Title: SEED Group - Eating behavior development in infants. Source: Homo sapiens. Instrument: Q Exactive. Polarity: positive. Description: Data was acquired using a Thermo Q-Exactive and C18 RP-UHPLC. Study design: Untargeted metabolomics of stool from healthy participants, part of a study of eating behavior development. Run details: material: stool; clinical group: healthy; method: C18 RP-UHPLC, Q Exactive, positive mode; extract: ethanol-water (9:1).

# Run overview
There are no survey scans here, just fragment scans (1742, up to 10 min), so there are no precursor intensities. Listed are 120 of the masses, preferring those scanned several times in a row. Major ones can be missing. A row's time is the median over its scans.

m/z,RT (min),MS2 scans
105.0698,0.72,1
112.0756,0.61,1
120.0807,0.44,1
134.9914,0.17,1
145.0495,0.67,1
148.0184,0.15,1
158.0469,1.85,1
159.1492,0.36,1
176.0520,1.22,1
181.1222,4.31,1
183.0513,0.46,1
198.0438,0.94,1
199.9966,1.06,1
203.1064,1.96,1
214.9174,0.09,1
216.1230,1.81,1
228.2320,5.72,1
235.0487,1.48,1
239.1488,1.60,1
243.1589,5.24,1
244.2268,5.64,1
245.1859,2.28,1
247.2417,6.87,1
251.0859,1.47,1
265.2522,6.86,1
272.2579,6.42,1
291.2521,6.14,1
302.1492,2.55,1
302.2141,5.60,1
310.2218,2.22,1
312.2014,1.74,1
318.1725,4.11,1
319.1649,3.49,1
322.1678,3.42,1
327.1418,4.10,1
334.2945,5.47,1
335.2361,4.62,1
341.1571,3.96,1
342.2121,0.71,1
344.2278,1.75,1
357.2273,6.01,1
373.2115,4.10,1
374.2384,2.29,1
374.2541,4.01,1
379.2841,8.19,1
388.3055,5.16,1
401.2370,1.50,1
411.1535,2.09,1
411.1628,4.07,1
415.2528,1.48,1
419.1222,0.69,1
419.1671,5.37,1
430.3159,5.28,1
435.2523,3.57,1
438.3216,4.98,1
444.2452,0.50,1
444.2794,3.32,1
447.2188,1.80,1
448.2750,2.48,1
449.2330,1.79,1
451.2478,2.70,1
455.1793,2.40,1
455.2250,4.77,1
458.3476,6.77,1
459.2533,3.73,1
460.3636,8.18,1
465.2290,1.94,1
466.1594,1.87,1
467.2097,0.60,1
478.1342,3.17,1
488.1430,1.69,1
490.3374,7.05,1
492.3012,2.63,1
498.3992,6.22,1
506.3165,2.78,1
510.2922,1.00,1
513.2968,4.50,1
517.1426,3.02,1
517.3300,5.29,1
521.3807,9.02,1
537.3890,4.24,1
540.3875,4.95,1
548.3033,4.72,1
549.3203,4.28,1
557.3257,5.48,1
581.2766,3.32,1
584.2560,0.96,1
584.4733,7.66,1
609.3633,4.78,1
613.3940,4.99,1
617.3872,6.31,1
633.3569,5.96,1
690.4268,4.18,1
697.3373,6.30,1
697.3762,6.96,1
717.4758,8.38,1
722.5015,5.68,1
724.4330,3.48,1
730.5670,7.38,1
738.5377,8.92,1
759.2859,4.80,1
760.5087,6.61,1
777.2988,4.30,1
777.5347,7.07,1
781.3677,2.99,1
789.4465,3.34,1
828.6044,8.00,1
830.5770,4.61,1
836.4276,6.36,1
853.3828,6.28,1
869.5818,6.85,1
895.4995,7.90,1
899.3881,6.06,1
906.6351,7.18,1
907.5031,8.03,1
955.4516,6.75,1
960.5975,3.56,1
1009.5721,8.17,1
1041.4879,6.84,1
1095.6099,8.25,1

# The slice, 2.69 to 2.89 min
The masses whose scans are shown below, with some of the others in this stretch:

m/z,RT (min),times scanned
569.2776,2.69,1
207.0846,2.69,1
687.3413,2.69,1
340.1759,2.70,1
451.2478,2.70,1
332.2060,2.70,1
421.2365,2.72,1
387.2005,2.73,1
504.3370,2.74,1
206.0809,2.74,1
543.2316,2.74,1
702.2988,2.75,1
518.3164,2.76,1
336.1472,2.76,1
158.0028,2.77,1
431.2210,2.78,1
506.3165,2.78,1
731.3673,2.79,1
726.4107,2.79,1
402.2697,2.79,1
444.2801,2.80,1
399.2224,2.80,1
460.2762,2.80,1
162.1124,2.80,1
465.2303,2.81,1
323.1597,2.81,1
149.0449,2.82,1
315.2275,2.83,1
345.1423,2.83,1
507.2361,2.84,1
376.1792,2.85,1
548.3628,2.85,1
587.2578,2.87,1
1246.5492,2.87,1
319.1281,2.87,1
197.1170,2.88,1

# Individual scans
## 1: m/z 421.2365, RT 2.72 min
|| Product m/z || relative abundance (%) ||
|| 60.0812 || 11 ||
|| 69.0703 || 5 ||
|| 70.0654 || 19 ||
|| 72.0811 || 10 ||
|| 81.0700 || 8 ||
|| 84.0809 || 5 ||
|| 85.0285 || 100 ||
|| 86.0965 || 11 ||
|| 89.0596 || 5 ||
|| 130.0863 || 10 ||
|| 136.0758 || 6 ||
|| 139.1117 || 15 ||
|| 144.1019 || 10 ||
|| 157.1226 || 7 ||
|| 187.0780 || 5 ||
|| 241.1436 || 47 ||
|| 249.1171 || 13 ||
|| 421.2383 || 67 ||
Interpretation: Low-mass fragments fit 157.1226 C9H17O2+, 144.1019 C7H14NO2+, 139.1117 C9H15O+, 136.0758 C8H10NO+, 130.0863 C6H12NO2+, 86.0965 C5H12N+, 85.0285 C4H5O2+, 84.0809 C5H10N+, 81.0700 C6H9+, 72.0811 C4H10N+, 70.0654 C4H8N+, 60.0812 C3H10N+. Formula candidates: C19H37N2O6S+, score 0.19. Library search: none.

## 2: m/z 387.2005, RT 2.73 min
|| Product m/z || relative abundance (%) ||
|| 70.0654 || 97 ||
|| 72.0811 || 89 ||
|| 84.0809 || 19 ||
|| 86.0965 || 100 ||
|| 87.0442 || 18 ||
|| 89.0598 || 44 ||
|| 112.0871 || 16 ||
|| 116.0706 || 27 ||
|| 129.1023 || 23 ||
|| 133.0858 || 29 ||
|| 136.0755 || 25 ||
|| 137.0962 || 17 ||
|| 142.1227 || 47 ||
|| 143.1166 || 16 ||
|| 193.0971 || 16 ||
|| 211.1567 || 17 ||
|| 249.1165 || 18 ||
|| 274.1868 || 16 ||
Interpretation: Low-mass fragments fit 142.1227 C8H16NO+, 137.0962 C9H13O+, 136.0755 C8H10NO+, 129.1023 C6H13N2O+, 116.0706 C5H10NO2+, 112.0871 C5H10N3+, 89.0598 C4H9O2+, 87.0442 C4H7O2+, 86.0965 C5H12N+, 84.0809 C5H10N+, 72.0811 C4H10N+, 70.0654 C4H8N+. No confident formula. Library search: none.

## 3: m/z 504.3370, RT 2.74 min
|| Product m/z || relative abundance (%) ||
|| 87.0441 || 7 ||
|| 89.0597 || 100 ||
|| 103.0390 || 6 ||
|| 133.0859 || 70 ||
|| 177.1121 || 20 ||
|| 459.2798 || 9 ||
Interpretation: Tentatively CCOCCOCCOCCOCCOCCOCCOCCOCCOCCOCCO (C22H46O11, [M+NH4]+). Estimated probability 0.64. Class: Organooxygen compounds.
Peaks: 87.0441: C4H7O2+ | 89.0597: C4H9O2+ | 103.0390: C4H7O3+ | 177.1121: C8H17O4+ | 459.2798: C20H43O11+ loss of C2H7N
Possible structures for C22H46O11 [M+NH4]+ (probability): CCOCCOCCOCCOCCOCCOCCOCCOCCOCCOCCO, p=0.64 | OCCOCCOCCOCCOCCCCOCCOCCOCCOCCOCCO, p=0.03 | not listed, p=0.33

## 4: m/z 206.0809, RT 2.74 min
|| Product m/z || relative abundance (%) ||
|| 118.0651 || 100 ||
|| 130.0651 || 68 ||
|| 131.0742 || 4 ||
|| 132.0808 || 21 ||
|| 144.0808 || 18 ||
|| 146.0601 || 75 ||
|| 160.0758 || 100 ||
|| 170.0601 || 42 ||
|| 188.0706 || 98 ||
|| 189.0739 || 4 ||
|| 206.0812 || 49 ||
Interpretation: [M+H]+, C11H11NO3, O=C(O)C(O)Cc1c[nH]c2ccccc12, Indolelactic acid [level 2]. Class: Organoheterocyclic compounds / Indoles and derivatives.
Peaks: 118.0651: C8H8N+ loss of C3H4O3 | 130.0651: C9H8N+ indolylmethyl (quinolinium) | 132.0808: C9H10N+ loss of C2H2O3 | 144.0808: C10H10N+ loss of CH2O3 | 146.0601: C9H8NO+ loss of C2H4O2 | 160.0758: C10H10NO+ loss of CH2O2 | 170.0601: C11H8NO+ loss of 2 H2O | 188.0706: C11H10NO2+ loss of H2O | 206.0812: precursor

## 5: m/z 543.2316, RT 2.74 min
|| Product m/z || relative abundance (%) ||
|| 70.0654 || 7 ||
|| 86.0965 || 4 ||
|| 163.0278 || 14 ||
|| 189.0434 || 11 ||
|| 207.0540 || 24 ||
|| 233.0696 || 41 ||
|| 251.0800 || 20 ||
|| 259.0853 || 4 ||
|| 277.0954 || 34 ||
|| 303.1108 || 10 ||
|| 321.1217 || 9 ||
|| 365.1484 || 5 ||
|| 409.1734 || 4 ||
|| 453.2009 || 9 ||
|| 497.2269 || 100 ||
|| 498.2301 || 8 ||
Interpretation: Best ion formula, uncertain: C26H36N2NaO9+. Another ion of the same compound would help confirm this. Estimated probability 0.63.
Peaks: 70.0654: C4H8N+ | 86.0965: C5H12N+ | 251.0800: C13H12N2NaO2+ | 259.0853: C15H12N2NaO+ | 277.0954: C15H14N2NaO2+ | 303.1108: C17H16N2NaO2+ | 321.1217: C17H18N2NaO3+ | 365.1484: C19H22N2NaO4+ | 409.1734: C21H26N2NaO5+ | 497.2269: C25H34N2NaO7+ loss of CH2O2

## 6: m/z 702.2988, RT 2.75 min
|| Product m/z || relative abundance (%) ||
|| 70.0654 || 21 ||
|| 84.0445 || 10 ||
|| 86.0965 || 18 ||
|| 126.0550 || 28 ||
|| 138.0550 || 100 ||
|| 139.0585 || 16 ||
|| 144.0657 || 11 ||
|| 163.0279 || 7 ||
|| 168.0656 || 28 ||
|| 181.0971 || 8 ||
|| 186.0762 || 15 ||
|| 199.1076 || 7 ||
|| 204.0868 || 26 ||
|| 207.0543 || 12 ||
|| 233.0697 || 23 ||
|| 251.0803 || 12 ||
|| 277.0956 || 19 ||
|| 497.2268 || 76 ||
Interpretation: Low-mass fragments fit 168.0656 C8H10NO3+, 144.0657 C6H10NO3+, 138.0550 C7H8NO2+, 126.0550 C6H8NO2+, 86.0965 C5H12N+, 84.0445 C4H6NO+, 70.0654 C4H8N+. No confident formula. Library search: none.

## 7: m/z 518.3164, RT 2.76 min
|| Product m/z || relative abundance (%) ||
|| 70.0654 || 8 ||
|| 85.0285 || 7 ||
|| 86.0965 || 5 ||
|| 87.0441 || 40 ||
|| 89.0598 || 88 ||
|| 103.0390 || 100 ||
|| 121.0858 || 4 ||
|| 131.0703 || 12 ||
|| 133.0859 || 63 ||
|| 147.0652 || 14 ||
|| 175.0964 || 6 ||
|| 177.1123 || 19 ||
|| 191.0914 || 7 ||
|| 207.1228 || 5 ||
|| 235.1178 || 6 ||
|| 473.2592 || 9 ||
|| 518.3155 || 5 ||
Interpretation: Ion C22H48NO12+, likely [M+NH4]+ of C22H44O12; structure open. Estimated probability 0.93. Class: Carboxylic acids and derivatives.
Peaks: 85.0285: C4H5O2+ | 87.0441: C4H7O2+ | 89.0598: C4H9O2+ | 103.0390: C4H7O3+ | 121.0858: C5H13O3+ | 131.0703: C6H11O3+ | 147.0652: C6H11O4+ | 175.0964: C8H15O4+ | 177.1123: C8H17O4+ | 191.0914: C8H15O5+ | 207.1228: C9H19O5+ | 235.1178: C10H19O6+ | 473.2592: C20H41O12+ loss of C2H7N | 518.3155: precursor
Possible structures for C22H44O12 [M+NH4]+ (probability): CCOC(=O)COCCOCCOCCOCCOCCOCCOCCOCCOCCO (in silico), p=0.20 | COC(=O)CCOCCOCCOCCOCCOCCOCCOCCOCCOCCO, p=0.03 | not listed, p=0.77

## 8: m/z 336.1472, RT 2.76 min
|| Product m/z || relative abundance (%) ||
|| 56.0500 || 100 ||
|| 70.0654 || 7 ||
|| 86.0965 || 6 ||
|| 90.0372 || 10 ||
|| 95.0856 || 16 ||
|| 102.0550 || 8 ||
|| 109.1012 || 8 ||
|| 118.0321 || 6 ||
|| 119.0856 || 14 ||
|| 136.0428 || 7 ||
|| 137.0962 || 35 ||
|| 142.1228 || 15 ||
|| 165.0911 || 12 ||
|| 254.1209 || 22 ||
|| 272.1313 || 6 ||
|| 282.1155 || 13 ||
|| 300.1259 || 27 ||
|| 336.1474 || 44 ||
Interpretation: Best ion formula, uncertain: C14H26NO6S+. Estimated probability 0.58. Class: Carboxylic acids and derivatives.
Peaks: 56.0500: C3H6N+ | 70.0654: C4H8N+ | 86.0965: C5H12N+ | 90.0372: C3H8NS+ | 95.0856: C7H11+ | 102.0550: C4H8NO2+ | 109.1012: C8H13+ | 118.0321: C4H8NOS+ | 119.0856: C9H11+ | 136.0428: C4H10NO2S+ | 137.0962: C9H13O+ | 142.1228: C8H16NO+ | 165.0911: C10H13O2+ | 254.1209: C13H20NO2S+ | 272.1313: C13H22NO3S+ loss of CH2O2 + H2O | 282.1155: C14H20NO3S+ loss of 3 H2O | 300.1259: C14H22NO4S+ loss of 2 H2O | 336.1474: precursor

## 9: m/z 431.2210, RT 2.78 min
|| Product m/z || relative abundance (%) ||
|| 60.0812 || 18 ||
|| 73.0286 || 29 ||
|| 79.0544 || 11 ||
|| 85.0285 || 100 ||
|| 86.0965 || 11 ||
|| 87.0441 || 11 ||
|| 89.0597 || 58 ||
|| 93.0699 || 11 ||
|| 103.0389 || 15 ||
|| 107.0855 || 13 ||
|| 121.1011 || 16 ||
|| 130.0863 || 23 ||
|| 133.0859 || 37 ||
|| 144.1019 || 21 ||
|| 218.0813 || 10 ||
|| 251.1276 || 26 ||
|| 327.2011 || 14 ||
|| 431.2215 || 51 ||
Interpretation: Formula candidates: C20H35N2O6S+, score 0.62. If right, neutral C20H34N2O6S, [M+H]+. If C20H35N2O6S+: peaks explained: 251.1276 C14H19O4+, 218.0813 C12H12NO3+, 144.1019 C7H14NO2+, 130.0863 C6H12NO2+, 121.1011 C9H13+, 107.0855 C8H11+, 103.0389 C4H7O3+, 93.0699 C7H9+, 89.0597 C4H9O2+, 87.0441 C4H7O2+, 86.0965 C5H12N+, 85.0285 C4H5O2+, 79.0544 C6H7+, 73.0286 C3H5O2+, 60.0812 C3H10N+. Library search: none.

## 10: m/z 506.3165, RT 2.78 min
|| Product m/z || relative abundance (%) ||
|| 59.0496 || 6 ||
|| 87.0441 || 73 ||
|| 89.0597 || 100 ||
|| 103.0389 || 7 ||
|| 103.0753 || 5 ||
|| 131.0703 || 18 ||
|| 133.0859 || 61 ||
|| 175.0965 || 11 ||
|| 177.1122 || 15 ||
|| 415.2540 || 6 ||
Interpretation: Ion C21H48NO12+, likely [M+NH4]+ of C21H44O12; structure open. Estimated probability 0.96. Class: Organooxygen compounds.
Peaks: 59.0496: C3H7O+ | 87.0441: C4H7O2+ | 89.0597: C4H9O2+ | 103.0389: C4H7O3+ | 103.0753: C5H11O2+ | 131.0703: C6H11O3+ | 175.0965: C8H15O4+ | 177.1122: C8H17O4+ | 415.2540: C18H39O10+ loss of C3H9NO2

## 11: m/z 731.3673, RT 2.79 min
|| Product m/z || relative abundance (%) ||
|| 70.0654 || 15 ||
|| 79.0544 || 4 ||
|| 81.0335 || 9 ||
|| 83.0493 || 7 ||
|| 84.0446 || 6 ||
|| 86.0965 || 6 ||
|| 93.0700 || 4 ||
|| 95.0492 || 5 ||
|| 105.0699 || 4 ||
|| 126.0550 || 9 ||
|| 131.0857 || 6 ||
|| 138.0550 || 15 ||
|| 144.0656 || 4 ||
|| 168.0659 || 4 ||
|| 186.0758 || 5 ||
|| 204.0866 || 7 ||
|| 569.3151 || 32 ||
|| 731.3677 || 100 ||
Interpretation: Precursor loses C6H10O5 to 569.3151. Low-mass fragments fit 168.0659 C8H10NO3+, 144.0656 C6H10NO3+, 138.0550 C7H8NO2+, 131.0857 C10H11+, 126.0550 C6H8NO2+, 105.0699 C8H9+, 95.0492 C6H7O+, 93.0700 C7H9+, 86.0965 C5H12N+, 84.0446 C4H6NO+, 83.0493 C5H7O+, 81.0335 C5H5O+, 79.0544 C6H7+, 70.0654 C4H8N+. No confident formula. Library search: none.

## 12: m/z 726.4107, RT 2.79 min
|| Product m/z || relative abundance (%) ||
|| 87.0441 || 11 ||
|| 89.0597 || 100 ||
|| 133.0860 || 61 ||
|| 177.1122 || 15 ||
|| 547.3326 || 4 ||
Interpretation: Ion C30H64NO18+, likely [M+NH4]+ of C30H60O18; structure open. Estimated probability 0.91. Class: Organooxygen compounds.
Peaks: 87.0441: C4H7O2+ | 89.0597: C4H9O2+ | 177.1122: C8H17O4+ | 547.3326: C24H51O13+
Possible structures for C30H60O18 [M+NH4]+ (probability): OCCOCCOCCOCCOCCOCCOCCOCCOCCOCCOCCOCCOC1OC(CO)C(O)C(O)C1O (in silico), p=0.18 | not listed, p=0.82

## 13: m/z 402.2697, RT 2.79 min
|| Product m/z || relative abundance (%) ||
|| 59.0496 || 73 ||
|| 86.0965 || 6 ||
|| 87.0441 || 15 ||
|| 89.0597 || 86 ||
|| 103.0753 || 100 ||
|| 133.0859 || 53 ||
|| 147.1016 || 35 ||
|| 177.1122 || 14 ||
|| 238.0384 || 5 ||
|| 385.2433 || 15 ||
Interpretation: Tentatively COCCOCCOCCOCCOCCOCCOCCOCCO (C17H36O9, [M+NH4]+). Estimated probability 0.70. Class: Organooxygen compounds.
Peaks: 59.0496: C3H7O+ | 87.0441: C4H7O2+ | 89.0597: C4H9O2+ | 103.0753: C5H11O2+ | 147.1016: C7H15O3+ | 177.1122: C8H17O4+ | 385.2433: C17H37O9+ loss of NH3
Possible structures for C17H36O9 [M+NH4]+ (probability): COCCOCCOCCOCCOCCOCCOCCOCCO, p=0.70 | not listed, p=0.30

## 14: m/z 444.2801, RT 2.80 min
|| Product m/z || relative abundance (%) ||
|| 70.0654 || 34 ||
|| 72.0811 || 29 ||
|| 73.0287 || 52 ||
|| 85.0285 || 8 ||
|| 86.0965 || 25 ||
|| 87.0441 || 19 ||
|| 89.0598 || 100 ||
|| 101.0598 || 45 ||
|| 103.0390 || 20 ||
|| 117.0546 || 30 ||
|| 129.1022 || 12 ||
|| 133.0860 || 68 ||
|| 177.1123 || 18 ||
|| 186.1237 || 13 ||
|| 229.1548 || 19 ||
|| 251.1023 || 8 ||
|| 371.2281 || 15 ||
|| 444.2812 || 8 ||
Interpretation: Composition C19H42NO10+; not identified further. Estimated probability 0.93.
Peaks: 73.0287: C3H5O2+ | 85.0285: C4H5O2+ | 87.0441: C4H7O2+ | 89.0598: C4H9O2+ | 101.0598: C5H9O2+ | 103.0390: C4H7O3+ | 117.0546: C5H9O3+ | 177.1123: C8H17O4+ | 371.2281: C16H35O9+ loss of C3H7NO | 444.2812: precursor

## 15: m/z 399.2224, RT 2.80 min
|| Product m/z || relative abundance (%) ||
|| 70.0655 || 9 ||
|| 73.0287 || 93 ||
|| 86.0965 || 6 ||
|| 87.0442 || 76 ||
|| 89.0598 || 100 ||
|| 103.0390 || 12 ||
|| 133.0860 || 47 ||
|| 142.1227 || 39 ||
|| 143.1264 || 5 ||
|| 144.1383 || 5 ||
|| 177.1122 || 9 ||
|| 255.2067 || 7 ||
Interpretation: Ion C17H35O10+, likely [M+H]+ of C17H34O10; structure open. Estimated probability 0.82. Class: Carboxylic acids and derivatives.
Peaks: 73.0287: C3H5O2+ | 87.0442: C4H7O2+ | 89.0598: C4H9O2+ | 103.0390: C4H7O3+ | 177.1122: C8H17O4+
Possible structures for C17H34O10 [M+H]+ (probability): O=C(O)CCOCCOCCOCCOCCOCCOCCOCCO, p=0.17 | COC(=O)COCCOCCOCCOCCOCCOCCOCCO, p=0.13 | O=COCCOCCOCCOCCOCCOCCOCCOCCO (in silico), p=0.12 | not listed, p=0.58

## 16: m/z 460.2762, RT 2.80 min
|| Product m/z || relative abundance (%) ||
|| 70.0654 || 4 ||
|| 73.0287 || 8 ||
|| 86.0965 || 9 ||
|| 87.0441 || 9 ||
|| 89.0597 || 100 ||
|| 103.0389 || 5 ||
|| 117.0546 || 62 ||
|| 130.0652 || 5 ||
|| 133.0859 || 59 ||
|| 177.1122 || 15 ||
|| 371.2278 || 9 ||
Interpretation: [M+NH4]+ of C19H38O11, probably COC(=O)COCCOCCOCCOCCOCCOCCOCCOCCO. Estimated probability 0.71. Class: Carboxylic acids and derivatives.
Peaks: 73.0287: C3H5O2+ | 87.0441: C4H7O2+ | 89.0597: C4H9O2+ | 103.0389: C4H7O3+ | 117.0546: C5H9O3+ | 177.1122: C8H17O4+ | 371.2278: C16H35O9+ loss of C3H7NO2
Possible structures for C19H38O11 [M+NH4]+ (probability): COC(=O)COCCOCCOCCOCCOCCOCCOCCOCCO, p=0.71 | O=C(O)CCOCCOCCOCCOCCOCCOCCOCCOCCO, p=0.05 | not listed, p=0.24

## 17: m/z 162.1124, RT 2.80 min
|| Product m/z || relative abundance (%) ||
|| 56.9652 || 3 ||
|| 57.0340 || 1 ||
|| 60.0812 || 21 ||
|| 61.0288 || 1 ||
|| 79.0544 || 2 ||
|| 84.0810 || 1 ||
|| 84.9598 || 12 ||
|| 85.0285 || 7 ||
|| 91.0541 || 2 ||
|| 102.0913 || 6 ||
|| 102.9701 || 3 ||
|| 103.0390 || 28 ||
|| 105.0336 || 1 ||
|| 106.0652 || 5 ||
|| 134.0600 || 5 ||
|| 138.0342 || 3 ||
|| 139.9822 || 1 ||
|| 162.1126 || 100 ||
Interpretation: Composition C7H16NO3+; not identified further. Estimated probability 1.00.
Peaks: 57.0340: C3H5O+ | 60.0812: C3H10N+ | 61.0288: C2H5O2+ | 79.0544: C6H7+ | 84.0810: C5H10N+ loss of C2H6O3 | 85.0285: C4H5O2+ | 91.0541: C7H7+ | 102.0913: C5H12NO+ loss of C2H4O2 | 103.0390: C4H7O3+ loss of C3H9N | 162.1126: precursor

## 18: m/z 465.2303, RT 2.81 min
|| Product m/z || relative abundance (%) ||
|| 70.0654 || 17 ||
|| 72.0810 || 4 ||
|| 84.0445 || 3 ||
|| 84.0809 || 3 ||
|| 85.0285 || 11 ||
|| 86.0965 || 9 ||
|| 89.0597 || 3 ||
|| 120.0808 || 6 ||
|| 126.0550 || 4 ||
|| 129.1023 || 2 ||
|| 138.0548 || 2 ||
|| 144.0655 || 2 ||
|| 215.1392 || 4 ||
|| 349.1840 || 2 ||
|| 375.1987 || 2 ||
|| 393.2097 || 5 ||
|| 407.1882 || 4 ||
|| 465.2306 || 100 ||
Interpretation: Elutes with scan 16, and the two masses fit one molecule, C19H38O11, as [M+NH4]+ there and [M+Na]+ here. Without that clue: Low-mass fragments fit 144.0655 C6H10NO3+, 138.0548 C7H8NO2+, 129.1023 C6H13N2O+, 126.0550 C6H8NO2+, 120.0808 C8H10N+, 89.0597 C4H9O2+, 86.0965 C5H12N+, 85.0285 C4H5O2+, 84.0809 C5H10N+, 84.0445 C4H6NO+, 72.0810 C4H10N+, 70.0654 C4H8N+. Formula candidates: C17H33N6O9+, score 0.09. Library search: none.

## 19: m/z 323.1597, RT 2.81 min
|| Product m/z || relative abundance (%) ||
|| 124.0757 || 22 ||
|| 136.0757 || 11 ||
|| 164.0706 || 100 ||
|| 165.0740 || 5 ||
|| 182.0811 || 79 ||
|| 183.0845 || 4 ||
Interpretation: Best ion formula, uncertain: C16H23N2O5+. Estimated probability 0.51.
Peaks: 124.0757: C7H10NO+ | 136.0757: C8H10NO+ | 164.0706: C9H10NO2+ | 182.0811: C9H12NO3+

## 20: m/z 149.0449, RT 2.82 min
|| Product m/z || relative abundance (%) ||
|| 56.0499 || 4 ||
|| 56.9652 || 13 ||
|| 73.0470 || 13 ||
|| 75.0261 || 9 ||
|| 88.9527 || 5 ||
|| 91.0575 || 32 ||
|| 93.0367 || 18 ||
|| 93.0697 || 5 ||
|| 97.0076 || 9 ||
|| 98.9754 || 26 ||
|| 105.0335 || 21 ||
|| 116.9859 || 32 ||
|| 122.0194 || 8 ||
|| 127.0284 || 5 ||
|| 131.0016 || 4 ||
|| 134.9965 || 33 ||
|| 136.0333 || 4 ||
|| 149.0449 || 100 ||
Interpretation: Low-mass fragments fit 56.0499 C3H6N+. No confident formula. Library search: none.

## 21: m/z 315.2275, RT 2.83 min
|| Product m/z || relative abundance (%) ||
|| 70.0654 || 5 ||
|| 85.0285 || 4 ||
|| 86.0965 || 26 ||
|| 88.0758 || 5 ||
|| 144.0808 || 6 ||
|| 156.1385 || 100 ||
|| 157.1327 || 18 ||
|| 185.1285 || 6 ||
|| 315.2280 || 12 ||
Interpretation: Ion C16H31N2O4+, likely [M+H]+ of C16H30N2O4; structure open. Estimated probability 0.95. Class: Carboxylic acids and derivatives.
Peaks: 70.0654: C4H8N+ | 85.0285: C4H5O2+ | 86.0965: C5H12N+ | 88.0758: C4H10NO+ | 144.0808: C10H10N+ | 156.1385: C9H18NO+ | 157.1327: C8H17N2O+ | 185.1285: C9H17N2O2+ | 315.2280: precursor

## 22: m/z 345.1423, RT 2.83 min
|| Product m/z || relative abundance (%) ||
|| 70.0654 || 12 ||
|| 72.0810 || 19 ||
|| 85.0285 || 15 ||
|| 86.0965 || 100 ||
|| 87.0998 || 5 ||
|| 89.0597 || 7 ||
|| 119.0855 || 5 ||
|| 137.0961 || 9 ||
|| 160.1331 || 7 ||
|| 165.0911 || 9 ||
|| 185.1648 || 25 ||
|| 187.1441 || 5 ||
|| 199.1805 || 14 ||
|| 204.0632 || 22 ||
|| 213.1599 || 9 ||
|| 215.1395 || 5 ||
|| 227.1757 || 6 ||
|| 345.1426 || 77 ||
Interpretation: Low-mass fragments fit 160.1331 C8H18NO2+, 137.0961 C9H13O+, 119.0855 C9H11+, 89.0597 C4H9O2+, 86.0965 C5H12N+, 85.0285 C4H5O2+, 72.0810 C4H10N+, 70.0654 C4H8N+. No confident formula. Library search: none.

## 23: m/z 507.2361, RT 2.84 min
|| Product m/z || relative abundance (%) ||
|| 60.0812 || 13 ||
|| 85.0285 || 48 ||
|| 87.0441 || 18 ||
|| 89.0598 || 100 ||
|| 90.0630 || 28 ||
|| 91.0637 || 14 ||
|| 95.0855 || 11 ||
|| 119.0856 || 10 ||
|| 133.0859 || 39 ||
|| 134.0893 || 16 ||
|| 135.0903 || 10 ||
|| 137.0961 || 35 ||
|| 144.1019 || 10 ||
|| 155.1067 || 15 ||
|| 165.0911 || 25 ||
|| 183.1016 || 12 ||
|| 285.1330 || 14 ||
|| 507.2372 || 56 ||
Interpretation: Low-mass fragments fit 155.1067 C9H15O2+, 144.1019 C7H14NO2+, 137.0961 C9H13O+, 119.0856 C9H11+, 95.0855 C7H11+, 89.0598 C4H9O2+, 87.0441 C4H7O2+, 85.0285 C4H5O2+, 60.0812 C3H10N+. No confident formula. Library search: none.

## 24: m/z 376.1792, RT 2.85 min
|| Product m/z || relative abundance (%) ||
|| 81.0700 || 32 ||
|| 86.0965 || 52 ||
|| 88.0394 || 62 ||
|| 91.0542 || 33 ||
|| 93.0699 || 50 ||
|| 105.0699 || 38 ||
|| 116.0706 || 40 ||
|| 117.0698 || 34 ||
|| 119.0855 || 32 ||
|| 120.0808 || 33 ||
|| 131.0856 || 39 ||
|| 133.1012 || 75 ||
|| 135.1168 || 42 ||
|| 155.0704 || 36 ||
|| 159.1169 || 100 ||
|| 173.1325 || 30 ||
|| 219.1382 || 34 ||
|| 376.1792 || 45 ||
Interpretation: Best ion formula, uncertain: C17H30NO6S+. Estimated probability 0.78.
Peaks: 81.0700: C6H9+ | 86.0965: C5H12N+ | 88.0394: C3H6NO2+ | 91.0542: C7H7+ | 93.0699: C7H9+ | 105.0699: C8H9+ | 116.0706: C5H10NO2+ | 117.0698: C9H9+ | 119.0855: C9H11+ | 120.0808: C8H10N+ | 131.0856: C10H11+ | 135.1168: C10H15+ | 155.0704: C8H11O3+ | 159.1169: C12H15+ | 173.1325: C13H17+ | 219.1382: C14H19O2+ | 376.1792: precursor

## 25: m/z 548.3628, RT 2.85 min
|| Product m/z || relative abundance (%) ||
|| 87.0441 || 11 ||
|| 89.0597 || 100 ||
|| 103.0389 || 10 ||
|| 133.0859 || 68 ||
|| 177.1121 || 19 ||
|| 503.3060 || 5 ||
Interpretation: Ion C24H54NO12+, likely [M+NH4]+ of C24H50O12; structure open. Estimated probability 0.94. Class: Organooxygen compounds.
Peaks: 87.0441: C4H7O2+ | 89.0597: C4H9O2+ | 103.0389: C4H7O3+ | 177.1121: C8H17O4+ | 503.3060: C22H47O12+ loss of C2H7N
Possible structures for C24H50O12 [M+NH4]+ (probability): CCOCCOCCOCCOCCOCCOCCOCCOCCOCCOCCOCCO (in silico), p=0.13 | not listed, p=0.87

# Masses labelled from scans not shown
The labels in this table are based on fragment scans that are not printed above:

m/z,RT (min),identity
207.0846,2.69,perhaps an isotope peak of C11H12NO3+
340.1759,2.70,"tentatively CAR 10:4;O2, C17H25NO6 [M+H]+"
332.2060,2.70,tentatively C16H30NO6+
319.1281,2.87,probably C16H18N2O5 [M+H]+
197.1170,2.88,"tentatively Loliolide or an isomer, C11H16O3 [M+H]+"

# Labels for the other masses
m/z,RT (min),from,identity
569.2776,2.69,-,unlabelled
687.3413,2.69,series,"likely an ethoxylated polymer, in a series with steps of C2H4O"
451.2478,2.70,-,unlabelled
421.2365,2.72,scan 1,unlabelled
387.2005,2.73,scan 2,unlabelled
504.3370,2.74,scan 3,"tentatively CCOCCOCCOCCOCCOCCOCCOCCOCCOCCOCCO, C22H46O11 [M+NH4]+, usually a lab contaminant"
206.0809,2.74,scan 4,"putatively Indolelactic acid, C11H11NO3 [M+H]+"
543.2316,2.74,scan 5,tentatively C26H36N2NaO9+
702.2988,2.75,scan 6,unlabelled
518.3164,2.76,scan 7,probably C22H44O12 [M+NH4]+
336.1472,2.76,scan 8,tentatively C14H26NO6S+
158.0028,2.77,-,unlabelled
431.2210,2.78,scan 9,unlabelled
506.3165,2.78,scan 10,"probably C21H44O12 [M+NH4]+, in a PEG-type series, so probably a contaminant"
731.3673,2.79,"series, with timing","probably [M+Na]+ of the molecule that gives 726.4107 (C30H60O18), in a PEG-type series, so probably a contaminant"
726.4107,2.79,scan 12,"probably C30H60O18 [M+NH4]+, in a PEG-type series, so probably a contaminant"
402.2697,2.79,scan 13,"tentatively COCCOCCOCCOCCOCCOCCOCCOCCO, C17H36O9 [M+NH4]+, usually a lab contaminant"
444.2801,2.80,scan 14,C19H42NO10+
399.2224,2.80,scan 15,probably C17H34O10 [M+H]+
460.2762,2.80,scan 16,"likely COC(=O)COCCOCCOCCOCCOCCOCCOCCOCCO, C19H38O11 [M+NH4]+, usually a lab contaminant"
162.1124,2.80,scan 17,C7H16NO3+
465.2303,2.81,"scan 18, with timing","probably [M+Na]+ of the molecule that gives 460.2762 (likely COC(=O)COCCOCCOCCOCCOCCOCCOCCOCCO), usually a lab contaminant"
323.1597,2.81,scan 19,tentatively C16H23N2O5+
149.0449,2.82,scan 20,unlabelled
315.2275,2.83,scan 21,probably C16H30N2O4 [M+H]+
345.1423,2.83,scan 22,unlabelled
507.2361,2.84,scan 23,unlabelled
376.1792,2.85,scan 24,tentatively C17H30NO6S+
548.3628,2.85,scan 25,probably C24H50O12 [M+NH4]+
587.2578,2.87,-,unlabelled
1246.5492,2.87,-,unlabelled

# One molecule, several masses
- At 2.79 min, 2 masses probably come from one molecule, C30H60O18, in a PEG-type series, so probably a contaminant: 726.4107 [M+NH4]+ and 731.3673 [M+Na]+.
- At 2.80 min, 2 masses probably come from one molecule, likely COC(=O)COCCOCCOCCOCCOCCOCCOCCOCCO (C19H38O11), usually a lab contaminant: 460.2762 [M+NH4]+ and 465.2303 [M+Na]+.